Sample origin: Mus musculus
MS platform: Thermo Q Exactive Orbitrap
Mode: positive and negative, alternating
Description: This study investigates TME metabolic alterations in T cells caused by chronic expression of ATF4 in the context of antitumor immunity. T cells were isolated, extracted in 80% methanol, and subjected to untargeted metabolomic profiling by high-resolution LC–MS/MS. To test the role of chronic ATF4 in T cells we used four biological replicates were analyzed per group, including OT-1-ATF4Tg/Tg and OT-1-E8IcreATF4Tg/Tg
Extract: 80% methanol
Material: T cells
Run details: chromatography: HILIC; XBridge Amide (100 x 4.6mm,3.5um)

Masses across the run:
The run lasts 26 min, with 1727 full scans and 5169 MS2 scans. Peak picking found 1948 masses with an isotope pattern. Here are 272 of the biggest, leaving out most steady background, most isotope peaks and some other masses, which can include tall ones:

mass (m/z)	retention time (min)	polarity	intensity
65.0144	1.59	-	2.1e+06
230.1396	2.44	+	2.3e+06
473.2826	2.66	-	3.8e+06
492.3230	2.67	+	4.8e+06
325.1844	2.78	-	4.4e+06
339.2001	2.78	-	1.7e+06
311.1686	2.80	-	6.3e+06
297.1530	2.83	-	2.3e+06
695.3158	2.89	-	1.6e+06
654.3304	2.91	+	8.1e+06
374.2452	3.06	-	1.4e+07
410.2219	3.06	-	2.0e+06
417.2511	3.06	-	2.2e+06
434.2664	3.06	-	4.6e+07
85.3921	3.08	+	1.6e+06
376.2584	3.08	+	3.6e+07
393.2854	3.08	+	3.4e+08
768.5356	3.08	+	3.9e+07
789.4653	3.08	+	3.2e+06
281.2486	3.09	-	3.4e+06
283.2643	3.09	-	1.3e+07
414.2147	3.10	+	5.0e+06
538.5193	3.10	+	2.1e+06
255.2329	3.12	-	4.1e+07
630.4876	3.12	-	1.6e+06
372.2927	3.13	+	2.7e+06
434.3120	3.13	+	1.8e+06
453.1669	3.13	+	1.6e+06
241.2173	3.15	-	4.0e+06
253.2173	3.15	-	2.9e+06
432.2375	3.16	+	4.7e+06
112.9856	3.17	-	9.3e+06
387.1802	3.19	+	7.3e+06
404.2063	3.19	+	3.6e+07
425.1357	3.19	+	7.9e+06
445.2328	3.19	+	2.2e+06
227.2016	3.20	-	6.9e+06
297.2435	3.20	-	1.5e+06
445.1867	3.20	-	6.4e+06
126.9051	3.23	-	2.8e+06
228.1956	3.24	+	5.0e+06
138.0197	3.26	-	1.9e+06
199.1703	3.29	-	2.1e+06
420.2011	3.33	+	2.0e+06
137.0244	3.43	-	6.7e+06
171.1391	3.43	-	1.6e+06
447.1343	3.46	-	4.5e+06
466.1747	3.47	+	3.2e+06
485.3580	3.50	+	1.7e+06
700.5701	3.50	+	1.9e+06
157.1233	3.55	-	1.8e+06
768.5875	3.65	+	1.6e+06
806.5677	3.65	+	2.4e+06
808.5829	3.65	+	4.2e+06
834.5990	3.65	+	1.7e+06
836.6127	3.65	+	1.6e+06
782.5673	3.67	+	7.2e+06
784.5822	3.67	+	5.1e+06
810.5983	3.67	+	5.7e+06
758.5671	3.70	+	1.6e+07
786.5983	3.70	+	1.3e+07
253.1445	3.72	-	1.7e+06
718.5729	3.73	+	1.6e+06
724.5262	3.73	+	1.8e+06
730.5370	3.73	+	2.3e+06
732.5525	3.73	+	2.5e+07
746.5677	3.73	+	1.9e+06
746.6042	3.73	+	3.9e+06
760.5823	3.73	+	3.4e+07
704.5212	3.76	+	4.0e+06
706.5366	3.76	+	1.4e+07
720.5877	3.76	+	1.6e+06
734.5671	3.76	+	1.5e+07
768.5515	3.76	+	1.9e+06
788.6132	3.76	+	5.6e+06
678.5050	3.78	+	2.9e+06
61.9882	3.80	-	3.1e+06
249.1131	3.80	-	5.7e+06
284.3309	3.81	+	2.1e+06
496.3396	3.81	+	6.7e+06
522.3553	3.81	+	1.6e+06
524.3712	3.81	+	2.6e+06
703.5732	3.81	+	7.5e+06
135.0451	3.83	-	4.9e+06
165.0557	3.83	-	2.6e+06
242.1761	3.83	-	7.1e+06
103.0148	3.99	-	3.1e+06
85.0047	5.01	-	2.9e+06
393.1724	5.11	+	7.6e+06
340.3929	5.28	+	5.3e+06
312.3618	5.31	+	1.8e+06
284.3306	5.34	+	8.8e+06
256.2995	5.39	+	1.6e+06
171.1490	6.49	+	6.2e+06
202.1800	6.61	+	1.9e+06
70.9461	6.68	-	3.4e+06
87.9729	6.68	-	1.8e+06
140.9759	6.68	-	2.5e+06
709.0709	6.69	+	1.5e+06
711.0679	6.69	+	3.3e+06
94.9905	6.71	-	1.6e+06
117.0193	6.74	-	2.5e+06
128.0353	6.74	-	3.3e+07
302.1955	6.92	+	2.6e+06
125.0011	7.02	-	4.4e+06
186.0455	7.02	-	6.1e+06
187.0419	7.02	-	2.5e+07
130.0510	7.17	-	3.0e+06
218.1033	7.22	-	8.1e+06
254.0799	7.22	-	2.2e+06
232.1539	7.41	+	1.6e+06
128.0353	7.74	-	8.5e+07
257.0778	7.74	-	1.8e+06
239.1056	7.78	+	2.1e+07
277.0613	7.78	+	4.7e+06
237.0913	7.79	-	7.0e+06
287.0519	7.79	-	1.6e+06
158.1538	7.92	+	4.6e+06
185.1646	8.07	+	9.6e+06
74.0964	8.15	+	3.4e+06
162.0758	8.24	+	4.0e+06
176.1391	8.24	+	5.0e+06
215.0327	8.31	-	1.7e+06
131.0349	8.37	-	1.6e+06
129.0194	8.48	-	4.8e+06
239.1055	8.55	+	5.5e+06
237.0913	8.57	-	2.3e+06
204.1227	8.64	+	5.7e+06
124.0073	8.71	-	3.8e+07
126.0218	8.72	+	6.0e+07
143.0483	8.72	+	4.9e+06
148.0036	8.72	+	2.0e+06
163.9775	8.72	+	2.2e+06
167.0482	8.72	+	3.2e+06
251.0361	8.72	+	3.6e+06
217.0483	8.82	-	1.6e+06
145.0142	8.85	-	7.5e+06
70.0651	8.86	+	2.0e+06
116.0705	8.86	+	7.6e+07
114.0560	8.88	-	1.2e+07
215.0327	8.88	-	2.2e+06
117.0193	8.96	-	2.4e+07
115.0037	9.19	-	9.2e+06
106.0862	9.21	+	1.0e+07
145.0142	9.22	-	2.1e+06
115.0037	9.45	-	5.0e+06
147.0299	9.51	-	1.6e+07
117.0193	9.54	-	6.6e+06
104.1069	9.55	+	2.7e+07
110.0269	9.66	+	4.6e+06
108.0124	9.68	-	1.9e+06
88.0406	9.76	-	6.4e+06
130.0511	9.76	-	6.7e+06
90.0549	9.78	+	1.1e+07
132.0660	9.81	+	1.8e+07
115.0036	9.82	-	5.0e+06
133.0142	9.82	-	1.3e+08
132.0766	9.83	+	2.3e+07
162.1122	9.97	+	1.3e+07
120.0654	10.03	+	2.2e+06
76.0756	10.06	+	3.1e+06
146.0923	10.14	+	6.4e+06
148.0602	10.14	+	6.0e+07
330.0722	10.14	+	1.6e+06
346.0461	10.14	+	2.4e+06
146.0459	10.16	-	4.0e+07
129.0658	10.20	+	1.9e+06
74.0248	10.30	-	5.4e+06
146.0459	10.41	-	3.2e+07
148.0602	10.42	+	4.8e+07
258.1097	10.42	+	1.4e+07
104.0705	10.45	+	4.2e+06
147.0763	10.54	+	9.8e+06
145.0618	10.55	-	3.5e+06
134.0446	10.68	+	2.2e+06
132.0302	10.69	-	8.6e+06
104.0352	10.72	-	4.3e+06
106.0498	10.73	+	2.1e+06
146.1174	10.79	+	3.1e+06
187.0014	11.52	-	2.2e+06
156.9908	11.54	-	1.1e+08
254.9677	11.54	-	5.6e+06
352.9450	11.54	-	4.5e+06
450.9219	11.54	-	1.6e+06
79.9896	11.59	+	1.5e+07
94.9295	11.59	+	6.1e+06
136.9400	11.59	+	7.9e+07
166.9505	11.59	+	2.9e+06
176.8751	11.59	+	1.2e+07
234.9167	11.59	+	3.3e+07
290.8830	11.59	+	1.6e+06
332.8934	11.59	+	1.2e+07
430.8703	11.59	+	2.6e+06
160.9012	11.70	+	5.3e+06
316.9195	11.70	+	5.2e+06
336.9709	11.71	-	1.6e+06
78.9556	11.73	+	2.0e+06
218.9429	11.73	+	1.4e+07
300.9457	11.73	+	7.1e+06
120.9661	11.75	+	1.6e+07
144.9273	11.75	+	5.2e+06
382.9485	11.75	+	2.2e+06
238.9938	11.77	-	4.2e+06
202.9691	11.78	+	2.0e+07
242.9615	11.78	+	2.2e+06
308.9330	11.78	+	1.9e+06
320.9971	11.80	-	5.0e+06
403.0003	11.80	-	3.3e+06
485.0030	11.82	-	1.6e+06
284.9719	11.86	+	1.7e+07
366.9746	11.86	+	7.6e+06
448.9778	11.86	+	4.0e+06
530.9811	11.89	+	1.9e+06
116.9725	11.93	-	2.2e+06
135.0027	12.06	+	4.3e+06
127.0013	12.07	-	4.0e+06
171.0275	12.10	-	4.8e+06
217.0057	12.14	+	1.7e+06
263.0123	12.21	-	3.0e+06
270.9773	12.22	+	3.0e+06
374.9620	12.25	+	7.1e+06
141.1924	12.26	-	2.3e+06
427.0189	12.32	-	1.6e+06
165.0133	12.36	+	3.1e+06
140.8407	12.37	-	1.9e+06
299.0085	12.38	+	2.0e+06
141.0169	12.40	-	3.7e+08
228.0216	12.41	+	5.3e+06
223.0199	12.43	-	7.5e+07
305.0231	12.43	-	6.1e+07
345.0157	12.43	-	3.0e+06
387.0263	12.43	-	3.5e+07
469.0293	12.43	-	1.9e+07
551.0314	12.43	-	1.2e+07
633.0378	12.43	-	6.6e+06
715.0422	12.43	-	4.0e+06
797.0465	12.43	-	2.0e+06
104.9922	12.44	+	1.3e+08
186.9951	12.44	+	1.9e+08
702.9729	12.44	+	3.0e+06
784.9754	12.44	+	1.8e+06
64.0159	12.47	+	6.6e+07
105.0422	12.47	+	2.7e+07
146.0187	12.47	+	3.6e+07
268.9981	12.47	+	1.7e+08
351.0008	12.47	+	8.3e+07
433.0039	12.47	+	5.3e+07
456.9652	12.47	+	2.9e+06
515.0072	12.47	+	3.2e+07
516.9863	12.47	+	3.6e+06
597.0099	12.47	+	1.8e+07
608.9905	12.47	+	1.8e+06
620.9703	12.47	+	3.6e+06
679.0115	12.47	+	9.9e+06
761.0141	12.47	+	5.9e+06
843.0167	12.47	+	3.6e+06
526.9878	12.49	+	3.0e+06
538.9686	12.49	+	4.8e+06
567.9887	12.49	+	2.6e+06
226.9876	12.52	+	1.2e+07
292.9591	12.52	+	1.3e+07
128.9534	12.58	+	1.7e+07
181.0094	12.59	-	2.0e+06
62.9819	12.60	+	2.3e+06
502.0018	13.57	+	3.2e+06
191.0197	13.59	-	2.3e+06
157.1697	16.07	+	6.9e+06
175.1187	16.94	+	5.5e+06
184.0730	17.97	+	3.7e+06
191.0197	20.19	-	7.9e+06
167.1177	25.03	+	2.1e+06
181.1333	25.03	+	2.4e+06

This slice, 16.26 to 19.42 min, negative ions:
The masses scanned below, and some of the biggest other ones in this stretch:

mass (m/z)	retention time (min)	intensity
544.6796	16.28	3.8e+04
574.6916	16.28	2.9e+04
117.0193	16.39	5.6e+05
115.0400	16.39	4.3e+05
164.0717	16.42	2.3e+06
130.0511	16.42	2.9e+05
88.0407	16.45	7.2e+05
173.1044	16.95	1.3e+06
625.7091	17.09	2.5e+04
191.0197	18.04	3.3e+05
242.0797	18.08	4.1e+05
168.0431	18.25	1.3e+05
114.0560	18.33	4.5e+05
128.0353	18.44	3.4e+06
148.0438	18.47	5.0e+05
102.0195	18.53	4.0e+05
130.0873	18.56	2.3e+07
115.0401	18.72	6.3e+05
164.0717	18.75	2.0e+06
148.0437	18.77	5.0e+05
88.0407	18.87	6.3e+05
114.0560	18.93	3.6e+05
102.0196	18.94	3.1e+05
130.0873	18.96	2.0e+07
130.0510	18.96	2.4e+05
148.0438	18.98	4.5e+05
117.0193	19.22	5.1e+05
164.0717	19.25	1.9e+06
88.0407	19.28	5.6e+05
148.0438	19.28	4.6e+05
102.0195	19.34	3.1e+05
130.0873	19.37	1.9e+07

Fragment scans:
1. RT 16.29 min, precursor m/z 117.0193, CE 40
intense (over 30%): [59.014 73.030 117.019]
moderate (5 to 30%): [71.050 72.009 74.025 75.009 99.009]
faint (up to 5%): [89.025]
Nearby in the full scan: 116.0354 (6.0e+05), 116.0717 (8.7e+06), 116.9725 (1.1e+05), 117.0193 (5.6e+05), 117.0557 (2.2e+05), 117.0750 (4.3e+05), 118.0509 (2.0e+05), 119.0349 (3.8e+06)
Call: Tentatively Succinic acid, O=C(O)CCC(=O)O (C4H6O4, [M-H]-). The spectrum may be mixed.
Possible structures for C4H6O4 [M-H]- (probability):
  Succinic acid, O=C(O)CCC(=O)O 56%
  other 44%

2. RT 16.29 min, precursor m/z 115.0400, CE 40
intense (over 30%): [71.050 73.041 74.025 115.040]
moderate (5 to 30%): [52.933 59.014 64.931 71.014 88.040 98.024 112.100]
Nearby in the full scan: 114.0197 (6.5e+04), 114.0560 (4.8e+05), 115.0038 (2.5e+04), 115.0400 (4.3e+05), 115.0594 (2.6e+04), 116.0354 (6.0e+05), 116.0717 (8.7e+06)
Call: Fragments: 71.050 C4H7O-, 59.014 C2H3O2-. Ion C5H7O3-, likely [M-H]- of C5H8O3; structure open.

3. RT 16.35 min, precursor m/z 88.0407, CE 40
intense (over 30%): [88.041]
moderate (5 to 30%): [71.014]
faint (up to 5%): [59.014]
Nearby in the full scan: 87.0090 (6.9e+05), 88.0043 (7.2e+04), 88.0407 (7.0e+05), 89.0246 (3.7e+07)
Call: Tentatively Alanine, CC(N)C(=O)O or a related isomer (C3H7NO2, [M-H]-).
Possible structures for C3H7NO2 [M-H]- (probability):
  Alanine, CC(N)C(=O)O 41%
  beta-Alanine, NCCC(=O)O 6%
  other 53%

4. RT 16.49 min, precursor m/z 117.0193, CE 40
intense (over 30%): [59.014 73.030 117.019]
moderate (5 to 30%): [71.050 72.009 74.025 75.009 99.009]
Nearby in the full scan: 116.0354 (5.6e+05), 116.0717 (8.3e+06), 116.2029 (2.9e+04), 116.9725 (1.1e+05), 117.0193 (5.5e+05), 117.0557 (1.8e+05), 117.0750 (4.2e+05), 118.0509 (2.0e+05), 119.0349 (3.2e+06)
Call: Tentatively Succinic acid, O=C(O)CCC(=O)O (C4H6O4, [M-H]-). The spectrum may be mixed.
Possible structures for C4H6O4 [M-H]- (probability):
  Succinic acid, O=C(O)CCC(=O)O 56%
  other 44%

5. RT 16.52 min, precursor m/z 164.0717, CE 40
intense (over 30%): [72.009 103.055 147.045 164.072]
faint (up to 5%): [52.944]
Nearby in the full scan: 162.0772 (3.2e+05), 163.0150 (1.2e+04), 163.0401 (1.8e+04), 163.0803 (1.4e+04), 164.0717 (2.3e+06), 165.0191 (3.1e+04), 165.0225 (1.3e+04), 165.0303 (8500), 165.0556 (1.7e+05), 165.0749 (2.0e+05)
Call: [M-H]- of C9H11NO2, probably Phenylalanine, NC(Cc1ccccc1)C(=O)O. Likely class: Carboxylic acids and derivatives.
Possible structures for C9H11NO2 [M-H]- (probability):
  Phenylalanine, NC(Cc1ccccc1)C(=O)O 74%
  other 26%

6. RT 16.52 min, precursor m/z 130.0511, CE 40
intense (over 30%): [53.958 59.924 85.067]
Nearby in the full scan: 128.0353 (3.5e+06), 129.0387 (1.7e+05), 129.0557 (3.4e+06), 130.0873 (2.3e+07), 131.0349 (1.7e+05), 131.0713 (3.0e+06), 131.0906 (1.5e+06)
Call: Ion formula probably C5H8NO3-. The spectrum may be mixed.

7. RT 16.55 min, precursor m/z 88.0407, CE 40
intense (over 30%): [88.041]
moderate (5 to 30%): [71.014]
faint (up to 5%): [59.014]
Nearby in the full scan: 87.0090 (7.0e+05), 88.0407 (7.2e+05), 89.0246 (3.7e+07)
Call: Tentatively Alanine, CC(N)C(=O)O or a related isomer (C3H7NO2, [M-H]-). Likely class: Carboxylic acids and derivatives.
Possible structures for C3H7NO2 [M-H]- (probability):
  Alanine, CC(N)C(=O)O 41%
  beta-Alanine, NCCC(=O)O 6%
  other 53%

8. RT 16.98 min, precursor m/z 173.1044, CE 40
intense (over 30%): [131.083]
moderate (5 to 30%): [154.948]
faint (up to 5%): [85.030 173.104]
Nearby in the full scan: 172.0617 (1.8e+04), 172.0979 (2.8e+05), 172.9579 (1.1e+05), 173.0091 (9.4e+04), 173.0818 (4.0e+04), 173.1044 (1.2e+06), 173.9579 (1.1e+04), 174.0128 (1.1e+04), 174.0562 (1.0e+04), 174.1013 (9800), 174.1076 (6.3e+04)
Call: C6H14N4O2, seen as [M-H]-; assigned to Arginine, NC(N)=NCCCC(N)C(=O)O. Likely class: Carboxylic acids and derivatives.
Possible structures for C6H14N4O2 [M-H]- (probability):
  Arginine, NC(N)=NCCCC(N)C(=O)O 91%
  other 9%

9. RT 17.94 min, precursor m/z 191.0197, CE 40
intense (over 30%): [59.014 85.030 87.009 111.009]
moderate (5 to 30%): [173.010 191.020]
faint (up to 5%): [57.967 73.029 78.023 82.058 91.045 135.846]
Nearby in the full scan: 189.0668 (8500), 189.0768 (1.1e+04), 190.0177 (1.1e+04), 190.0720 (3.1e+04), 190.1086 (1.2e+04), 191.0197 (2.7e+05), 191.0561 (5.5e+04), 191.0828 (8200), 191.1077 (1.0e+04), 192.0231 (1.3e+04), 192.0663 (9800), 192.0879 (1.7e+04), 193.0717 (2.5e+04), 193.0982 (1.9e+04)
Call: [M-H]- of C6H8O7, probably Citric acid, O=C(O)CC(O)(CC(=O)O)C(=O)O.
Possible structures for C6H8O7 [M-H]- (probability):
  Citric acid, O=C(O)CC(O)(CC(=O)O)C(=O)O 79%
  other 21%

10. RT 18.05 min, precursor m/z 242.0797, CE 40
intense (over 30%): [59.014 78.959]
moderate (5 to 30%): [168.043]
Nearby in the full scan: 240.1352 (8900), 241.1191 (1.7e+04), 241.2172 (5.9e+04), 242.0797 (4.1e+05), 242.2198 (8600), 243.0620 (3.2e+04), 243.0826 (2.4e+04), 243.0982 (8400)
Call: Assigned ions: 168.043 C4H11NO4P-, 78.959 O3P-, 59.014 C2H3O2-. The ion is C7H17NO6P-.

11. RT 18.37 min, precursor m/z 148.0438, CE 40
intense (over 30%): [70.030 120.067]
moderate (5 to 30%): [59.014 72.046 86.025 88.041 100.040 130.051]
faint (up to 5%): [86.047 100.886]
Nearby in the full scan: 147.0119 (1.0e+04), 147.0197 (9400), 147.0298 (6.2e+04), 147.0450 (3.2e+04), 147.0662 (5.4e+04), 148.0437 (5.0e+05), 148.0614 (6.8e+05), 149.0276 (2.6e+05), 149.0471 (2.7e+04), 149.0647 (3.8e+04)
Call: The ion is C5H10NO2S-. Likely class: Carboxylic acids and derivatives. The spectrum may be mixed.

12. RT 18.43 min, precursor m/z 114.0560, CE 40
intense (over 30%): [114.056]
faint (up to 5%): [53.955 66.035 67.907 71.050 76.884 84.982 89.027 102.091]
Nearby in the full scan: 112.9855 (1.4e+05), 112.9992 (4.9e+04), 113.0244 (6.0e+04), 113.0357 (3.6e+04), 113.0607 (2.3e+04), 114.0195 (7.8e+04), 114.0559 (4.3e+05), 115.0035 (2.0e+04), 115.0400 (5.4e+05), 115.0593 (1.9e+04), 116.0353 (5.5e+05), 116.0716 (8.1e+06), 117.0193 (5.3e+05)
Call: The ion is C5H8NO2-.

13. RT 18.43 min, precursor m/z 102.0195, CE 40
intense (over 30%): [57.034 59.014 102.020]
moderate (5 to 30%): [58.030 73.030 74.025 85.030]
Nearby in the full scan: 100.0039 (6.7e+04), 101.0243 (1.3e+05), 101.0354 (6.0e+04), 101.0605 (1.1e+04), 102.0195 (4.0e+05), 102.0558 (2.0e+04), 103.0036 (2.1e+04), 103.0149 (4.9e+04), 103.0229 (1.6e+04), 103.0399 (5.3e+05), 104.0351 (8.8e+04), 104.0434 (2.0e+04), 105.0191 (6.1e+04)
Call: Fragment formulas: 74.025 C2H4NO2-, 59.014 C2H3O2-, 58.030 C2H4NO-. Tentatively N-formylglycine, O=CNCC(=O)O (C3H5NO3, [M-H]-).
Possible structures for C3H5NO3 [M-H]- (probability):
  N-formylglycine, O=CNCC(=O)O 70%
  other 30%

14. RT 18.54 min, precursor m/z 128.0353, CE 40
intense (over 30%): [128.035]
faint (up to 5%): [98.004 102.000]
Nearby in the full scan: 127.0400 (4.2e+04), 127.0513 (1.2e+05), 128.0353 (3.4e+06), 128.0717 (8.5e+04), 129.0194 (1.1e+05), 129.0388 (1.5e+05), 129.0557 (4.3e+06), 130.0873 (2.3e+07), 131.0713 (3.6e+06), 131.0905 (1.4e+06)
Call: The ion is C5H6NO3-. This scan alone may not settle the call.

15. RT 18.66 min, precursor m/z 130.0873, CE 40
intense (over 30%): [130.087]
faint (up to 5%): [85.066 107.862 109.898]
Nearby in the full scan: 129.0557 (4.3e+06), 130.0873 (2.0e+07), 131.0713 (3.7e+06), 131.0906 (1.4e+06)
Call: The ion is C6H12NO2-.

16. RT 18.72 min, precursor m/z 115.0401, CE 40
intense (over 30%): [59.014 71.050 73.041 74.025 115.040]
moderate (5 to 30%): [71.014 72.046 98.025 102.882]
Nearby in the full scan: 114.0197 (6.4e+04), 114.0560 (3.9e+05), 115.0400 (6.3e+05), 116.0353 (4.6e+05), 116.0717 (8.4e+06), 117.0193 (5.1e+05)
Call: Ion C5H7O3-, likely [M-H]- of C5H8O3; structure open.

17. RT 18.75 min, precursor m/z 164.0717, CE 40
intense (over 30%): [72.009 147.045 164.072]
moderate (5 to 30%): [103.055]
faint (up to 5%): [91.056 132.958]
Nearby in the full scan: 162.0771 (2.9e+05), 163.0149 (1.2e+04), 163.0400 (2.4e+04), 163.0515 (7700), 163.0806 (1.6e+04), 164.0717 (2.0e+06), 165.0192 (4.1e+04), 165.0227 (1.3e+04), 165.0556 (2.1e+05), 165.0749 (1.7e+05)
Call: Fragment formulas: 147.045 C9H7O2-, 103.055 C8H7-, 91.056 C7H7-, 72.009 C2H2NO2-. [M-H]- of C9H11NO2, probably Phenylalanine, NC(Cc1ccccc1)C(=O)O.
Possible structures for C9H11NO2 [M-H]- (probability):
  Phenylalanine, NC(Cc1ccccc1)C(=O)O 74%
  other 26%

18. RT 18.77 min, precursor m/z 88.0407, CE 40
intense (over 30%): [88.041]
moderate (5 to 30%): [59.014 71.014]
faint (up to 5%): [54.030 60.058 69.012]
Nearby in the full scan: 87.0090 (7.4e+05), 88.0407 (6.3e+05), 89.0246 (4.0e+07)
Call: Assigned ions: 71.014 C3H3O2-, 59.014 C2H3O2-. Tentatively Alanine, CC(N)C(=O)O or a related isomer (C3H7NO2, [M-H]-).
Possible structures for C3H7NO2 [M-H]- (probability):
  Alanine, CC(N)C(=O)O 41%
  beta-Alanine, NCCC(=O)O 6%
  other 53%

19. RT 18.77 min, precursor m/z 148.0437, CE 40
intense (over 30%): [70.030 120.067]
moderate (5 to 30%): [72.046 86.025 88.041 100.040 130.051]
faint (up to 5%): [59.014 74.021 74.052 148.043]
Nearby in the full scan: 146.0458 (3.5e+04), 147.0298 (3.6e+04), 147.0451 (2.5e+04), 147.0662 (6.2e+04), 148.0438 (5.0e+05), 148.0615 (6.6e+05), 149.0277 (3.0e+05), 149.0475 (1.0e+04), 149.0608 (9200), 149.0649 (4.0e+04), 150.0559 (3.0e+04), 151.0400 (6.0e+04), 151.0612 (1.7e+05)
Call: The ion is C5H10NO2S-. Likely class: Carboxylic acids and derivatives. The spectrum may be mixed.

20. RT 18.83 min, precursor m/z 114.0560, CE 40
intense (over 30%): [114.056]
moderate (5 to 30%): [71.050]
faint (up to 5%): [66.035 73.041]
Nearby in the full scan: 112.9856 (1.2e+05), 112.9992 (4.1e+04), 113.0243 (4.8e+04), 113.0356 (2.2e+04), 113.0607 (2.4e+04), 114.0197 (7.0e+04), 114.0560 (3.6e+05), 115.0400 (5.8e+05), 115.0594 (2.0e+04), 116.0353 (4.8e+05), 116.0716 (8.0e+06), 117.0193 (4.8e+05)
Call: Ion C5H8NO2-, likely [M-H]- of C5H9NO2; structure open.

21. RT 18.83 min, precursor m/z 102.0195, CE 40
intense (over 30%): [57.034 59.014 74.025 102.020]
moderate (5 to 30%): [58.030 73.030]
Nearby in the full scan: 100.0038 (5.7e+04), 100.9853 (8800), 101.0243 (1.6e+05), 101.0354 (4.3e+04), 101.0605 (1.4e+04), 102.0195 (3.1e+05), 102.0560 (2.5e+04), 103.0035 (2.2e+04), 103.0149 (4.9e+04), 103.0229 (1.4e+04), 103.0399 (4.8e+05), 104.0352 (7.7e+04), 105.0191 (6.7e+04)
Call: The ion is C3H4NO3-. Likely class: Carboxylic acids and derivatives.

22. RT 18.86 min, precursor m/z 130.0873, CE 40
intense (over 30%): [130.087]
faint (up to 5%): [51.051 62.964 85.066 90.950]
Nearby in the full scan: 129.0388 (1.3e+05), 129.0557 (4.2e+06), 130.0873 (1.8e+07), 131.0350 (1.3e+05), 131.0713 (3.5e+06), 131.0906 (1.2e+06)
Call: The ion is C6H12NO2-.

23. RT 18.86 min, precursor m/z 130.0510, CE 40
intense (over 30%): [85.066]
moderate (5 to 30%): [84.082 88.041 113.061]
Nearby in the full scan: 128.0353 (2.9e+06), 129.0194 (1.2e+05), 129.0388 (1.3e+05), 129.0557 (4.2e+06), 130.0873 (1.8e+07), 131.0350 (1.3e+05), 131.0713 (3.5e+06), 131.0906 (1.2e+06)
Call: Ion formula probably C5H8NO3-. The spectrum may be mixed.

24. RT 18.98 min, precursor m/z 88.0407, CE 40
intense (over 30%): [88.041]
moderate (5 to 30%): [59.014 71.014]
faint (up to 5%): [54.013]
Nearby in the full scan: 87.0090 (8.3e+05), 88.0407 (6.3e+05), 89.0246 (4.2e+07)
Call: Assigned product ions: 71.014 C3H3O2-, 59.014 C2H3O2-. Ion formula probably C3H6NO2-.

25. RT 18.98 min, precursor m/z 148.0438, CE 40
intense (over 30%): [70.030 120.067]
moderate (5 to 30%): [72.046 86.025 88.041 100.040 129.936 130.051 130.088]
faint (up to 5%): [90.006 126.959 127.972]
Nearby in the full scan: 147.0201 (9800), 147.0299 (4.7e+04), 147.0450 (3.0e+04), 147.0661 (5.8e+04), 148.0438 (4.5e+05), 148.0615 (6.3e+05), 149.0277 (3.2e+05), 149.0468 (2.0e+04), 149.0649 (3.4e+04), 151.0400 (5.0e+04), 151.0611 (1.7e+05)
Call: The ion is C5H10NO2S-. The spectrum may be mixed.

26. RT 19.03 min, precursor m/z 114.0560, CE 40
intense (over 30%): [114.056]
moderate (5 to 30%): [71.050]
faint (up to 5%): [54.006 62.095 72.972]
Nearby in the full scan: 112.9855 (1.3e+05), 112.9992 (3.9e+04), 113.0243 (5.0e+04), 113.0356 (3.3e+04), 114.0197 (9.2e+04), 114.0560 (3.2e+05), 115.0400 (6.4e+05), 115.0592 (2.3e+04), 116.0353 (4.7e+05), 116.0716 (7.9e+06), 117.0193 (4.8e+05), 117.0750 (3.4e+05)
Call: Ion C5H8NO2-, likely [M-H]- of C5H9NO2; structure open.

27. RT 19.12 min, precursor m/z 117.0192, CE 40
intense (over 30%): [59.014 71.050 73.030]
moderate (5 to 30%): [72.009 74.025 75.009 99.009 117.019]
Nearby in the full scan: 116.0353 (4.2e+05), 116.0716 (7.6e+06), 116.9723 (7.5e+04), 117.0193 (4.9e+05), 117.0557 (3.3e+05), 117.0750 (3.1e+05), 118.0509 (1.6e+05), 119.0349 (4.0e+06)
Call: Tentatively Succinic acid, O=C(O)CCC(=O)O (C4H6O4, [M-H]-). The spectrum may be mixed.
Possible structures for C4H6O4 [M-H]- (probability):
  Succinic acid, O=C(O)CCC(=O)O 56%
  other 44%

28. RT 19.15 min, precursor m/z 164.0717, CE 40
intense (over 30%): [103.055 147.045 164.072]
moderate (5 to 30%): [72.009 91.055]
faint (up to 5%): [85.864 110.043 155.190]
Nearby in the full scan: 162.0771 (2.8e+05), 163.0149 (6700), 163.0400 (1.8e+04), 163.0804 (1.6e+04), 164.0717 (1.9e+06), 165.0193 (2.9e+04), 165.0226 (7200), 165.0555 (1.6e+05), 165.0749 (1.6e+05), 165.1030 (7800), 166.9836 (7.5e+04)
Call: Fragment formulas: 147.045 C9H7O2-, 103.055 C8H7-, 72.009 C2H2NO2-. [M-H]- of C9H11NO2, probably Phenylalanine, NC(Cc1ccccc1)C(=O)O. Likely class: Carboxylic acids and derivatives.
Possible structures for C9H11NO2 [M-H]- (probability):
  Phenylalanine, NC(Cc1ccccc1)C(=O)O 74%
  other 26%

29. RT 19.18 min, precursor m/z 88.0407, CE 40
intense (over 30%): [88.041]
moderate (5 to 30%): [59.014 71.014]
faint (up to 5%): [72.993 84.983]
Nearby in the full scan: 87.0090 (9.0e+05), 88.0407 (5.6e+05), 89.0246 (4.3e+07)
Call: Peaks explained: 71.014 C3H3O2-, 59.014 C2H3O2-. Ion formula probably C3H6NO2-.
Possible structures for C3H7NO2 [M-H]- (probability):
  Alanine, CC(N)C(=O)O 10%
  other 90%

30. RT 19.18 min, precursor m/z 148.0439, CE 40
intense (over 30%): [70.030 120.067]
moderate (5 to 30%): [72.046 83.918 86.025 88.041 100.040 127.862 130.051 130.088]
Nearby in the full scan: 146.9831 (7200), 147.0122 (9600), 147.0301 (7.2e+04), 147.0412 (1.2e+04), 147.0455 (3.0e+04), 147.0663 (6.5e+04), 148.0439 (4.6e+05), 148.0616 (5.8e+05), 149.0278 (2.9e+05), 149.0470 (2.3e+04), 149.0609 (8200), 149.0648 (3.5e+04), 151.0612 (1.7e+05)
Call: The ion is C5H10NO2S-. The spectrum may be mixed.

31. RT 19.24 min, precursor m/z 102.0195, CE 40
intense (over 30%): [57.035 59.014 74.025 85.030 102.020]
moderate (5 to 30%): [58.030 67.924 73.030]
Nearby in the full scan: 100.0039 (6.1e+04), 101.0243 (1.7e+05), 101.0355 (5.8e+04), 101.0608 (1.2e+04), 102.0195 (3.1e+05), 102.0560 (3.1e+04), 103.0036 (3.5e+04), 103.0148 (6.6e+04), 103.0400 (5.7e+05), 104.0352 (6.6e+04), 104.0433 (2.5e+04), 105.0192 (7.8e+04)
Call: Tentatively N-formylglycine, O=CNCC(=O)O (C3H5NO3, [M-H]-).
Possible structures for C3H5NO3 [M-H]- (probability):
  N-formylglycine, O=CNCC(=O)O 70%
  other 30%

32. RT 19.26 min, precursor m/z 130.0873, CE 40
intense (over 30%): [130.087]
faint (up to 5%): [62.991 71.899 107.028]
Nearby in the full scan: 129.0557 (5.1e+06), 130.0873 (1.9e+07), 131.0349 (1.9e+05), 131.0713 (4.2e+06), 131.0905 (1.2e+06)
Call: The ion is C6H12NO2-.

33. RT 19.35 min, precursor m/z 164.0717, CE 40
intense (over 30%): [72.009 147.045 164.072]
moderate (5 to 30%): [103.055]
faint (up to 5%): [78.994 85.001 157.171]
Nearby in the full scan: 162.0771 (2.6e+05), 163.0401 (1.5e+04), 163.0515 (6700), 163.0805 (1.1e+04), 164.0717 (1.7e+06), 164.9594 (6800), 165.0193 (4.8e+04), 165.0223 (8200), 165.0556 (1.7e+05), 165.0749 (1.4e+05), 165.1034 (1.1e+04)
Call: Assigned ions: 147.045 C9H7O2-, 103.055 C8H7-, 72.009 C2H2NO2-. [M-H]- of C9H11NO2, probably Phenylalanine, NC(Cc1ccccc1)C(=O)O. Likely class: Carboxylic acids and derivatives.
Possible structures for C9H11NO2 [M-H]- (probability):
  Phenylalanine, NC(Cc1ccccc1)C(=O)O 74%
  other 26%

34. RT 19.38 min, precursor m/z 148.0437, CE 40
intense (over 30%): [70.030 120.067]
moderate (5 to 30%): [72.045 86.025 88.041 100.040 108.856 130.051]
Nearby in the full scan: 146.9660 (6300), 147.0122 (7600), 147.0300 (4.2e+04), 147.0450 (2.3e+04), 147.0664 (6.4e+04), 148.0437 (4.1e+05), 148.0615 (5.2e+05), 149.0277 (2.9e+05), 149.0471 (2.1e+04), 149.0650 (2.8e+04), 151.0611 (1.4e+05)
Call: The ion is C5H10NO2S-. Likely class: Carboxylic acids and derivatives. The spectrum may be mixed.

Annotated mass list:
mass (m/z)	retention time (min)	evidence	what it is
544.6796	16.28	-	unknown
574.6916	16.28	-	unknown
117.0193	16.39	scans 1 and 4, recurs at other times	tentatively Succinic acid, C4H6O4 [M-H]- (the spectrum may be mixed) (perhaps background, or a peak's tail)
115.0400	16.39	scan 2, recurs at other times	probably C5H8O3 [M-H]- (perhaps background, or a peak's tail)
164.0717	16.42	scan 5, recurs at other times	likely Phenylalanine, C9H11NO2 [M-H]- (perhaps background, or a peak's tail)
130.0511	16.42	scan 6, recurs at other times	tentatively C5H8NO3- (the spectrum may be mixed) (perhaps background, or a peak's tail)
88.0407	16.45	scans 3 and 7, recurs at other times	tentatively Alanine or an isomer, C3H7NO2 [M-H]- (perhaps background, or a peak's tail)
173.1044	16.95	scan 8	Arginine, C6H14N4O2 [M-H]-
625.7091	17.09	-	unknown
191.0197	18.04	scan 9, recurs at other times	likely Citric acid, C6H8O7 [M-H]- (perhaps background, or a peak's tail)
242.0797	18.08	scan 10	C7H17NO6P-
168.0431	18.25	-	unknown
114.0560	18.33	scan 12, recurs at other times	probably C5H8NO2- (perhaps background, or a peak's tail)
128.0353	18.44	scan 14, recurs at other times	probably C5H6NO3- (perhaps background, or a peak's tail)
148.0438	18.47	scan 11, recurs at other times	C5H10NO2S- (the spectrum may be mixed) (perhaps background, or a peak's tail)
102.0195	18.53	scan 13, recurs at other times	tentatively N-formylglycine, C3H5NO3 [M-H]- (perhaps background, or a peak's tail)
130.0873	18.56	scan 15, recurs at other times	probably C6H12NO2- (perhaps background, or a peak's tail)
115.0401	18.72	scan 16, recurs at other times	probably C5H8O3 [M-H]- (perhaps background, or a peak's tail)
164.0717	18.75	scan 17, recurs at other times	likely Phenylalanine, C9H11NO2 [M-H]- (perhaps background, or a peak's tail)
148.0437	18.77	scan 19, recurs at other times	C5H10NO2S- (the spectrum may be mixed) (perhaps background, or a peak's tail)
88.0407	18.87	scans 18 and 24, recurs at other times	tentatively Alanine or an isomer, C3H7NO2 [M-H]- (perhaps background, or a peak's tail)
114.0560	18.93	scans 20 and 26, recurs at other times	probably C5H9NO2 [M-H]- (perhaps background, or a peak's tail)
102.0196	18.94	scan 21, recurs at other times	C3H4NO3- (perhaps background, or a peak's tail)
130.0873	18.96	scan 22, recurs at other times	probably C6H12NO2- (perhaps background, or a peak's tail)
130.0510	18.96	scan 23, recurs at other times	tentatively C5H8NO3- (the spectrum may be mixed) (perhaps background, or a peak's tail)
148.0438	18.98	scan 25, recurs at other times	C5H10NO2S- (the spectrum may be mixed) (perhaps background, or a peak's tail)
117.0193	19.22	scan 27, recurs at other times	tentatively Succinic acid, C4H6O4 [M-H]- (the spectrum may be mixed) (perhaps background, or a peak's tail)
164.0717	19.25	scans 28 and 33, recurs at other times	likely Phenylalanine, C9H11NO2 [M-H]- (perhaps background, or a peak's tail)
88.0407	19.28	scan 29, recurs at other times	tentatively C3H6NO2- (perhaps background, or a peak's tail)
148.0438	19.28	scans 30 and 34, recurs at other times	C5H10NO2S- (the spectrum may be mixed) (perhaps background, or a peak's tail)
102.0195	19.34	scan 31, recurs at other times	tentatively N-formylglycine, C3H5NO3 [M-H]- (perhaps background, or a peak's tail)
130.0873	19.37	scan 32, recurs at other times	probably C6H12NO2- (perhaps background, or a peak's tail)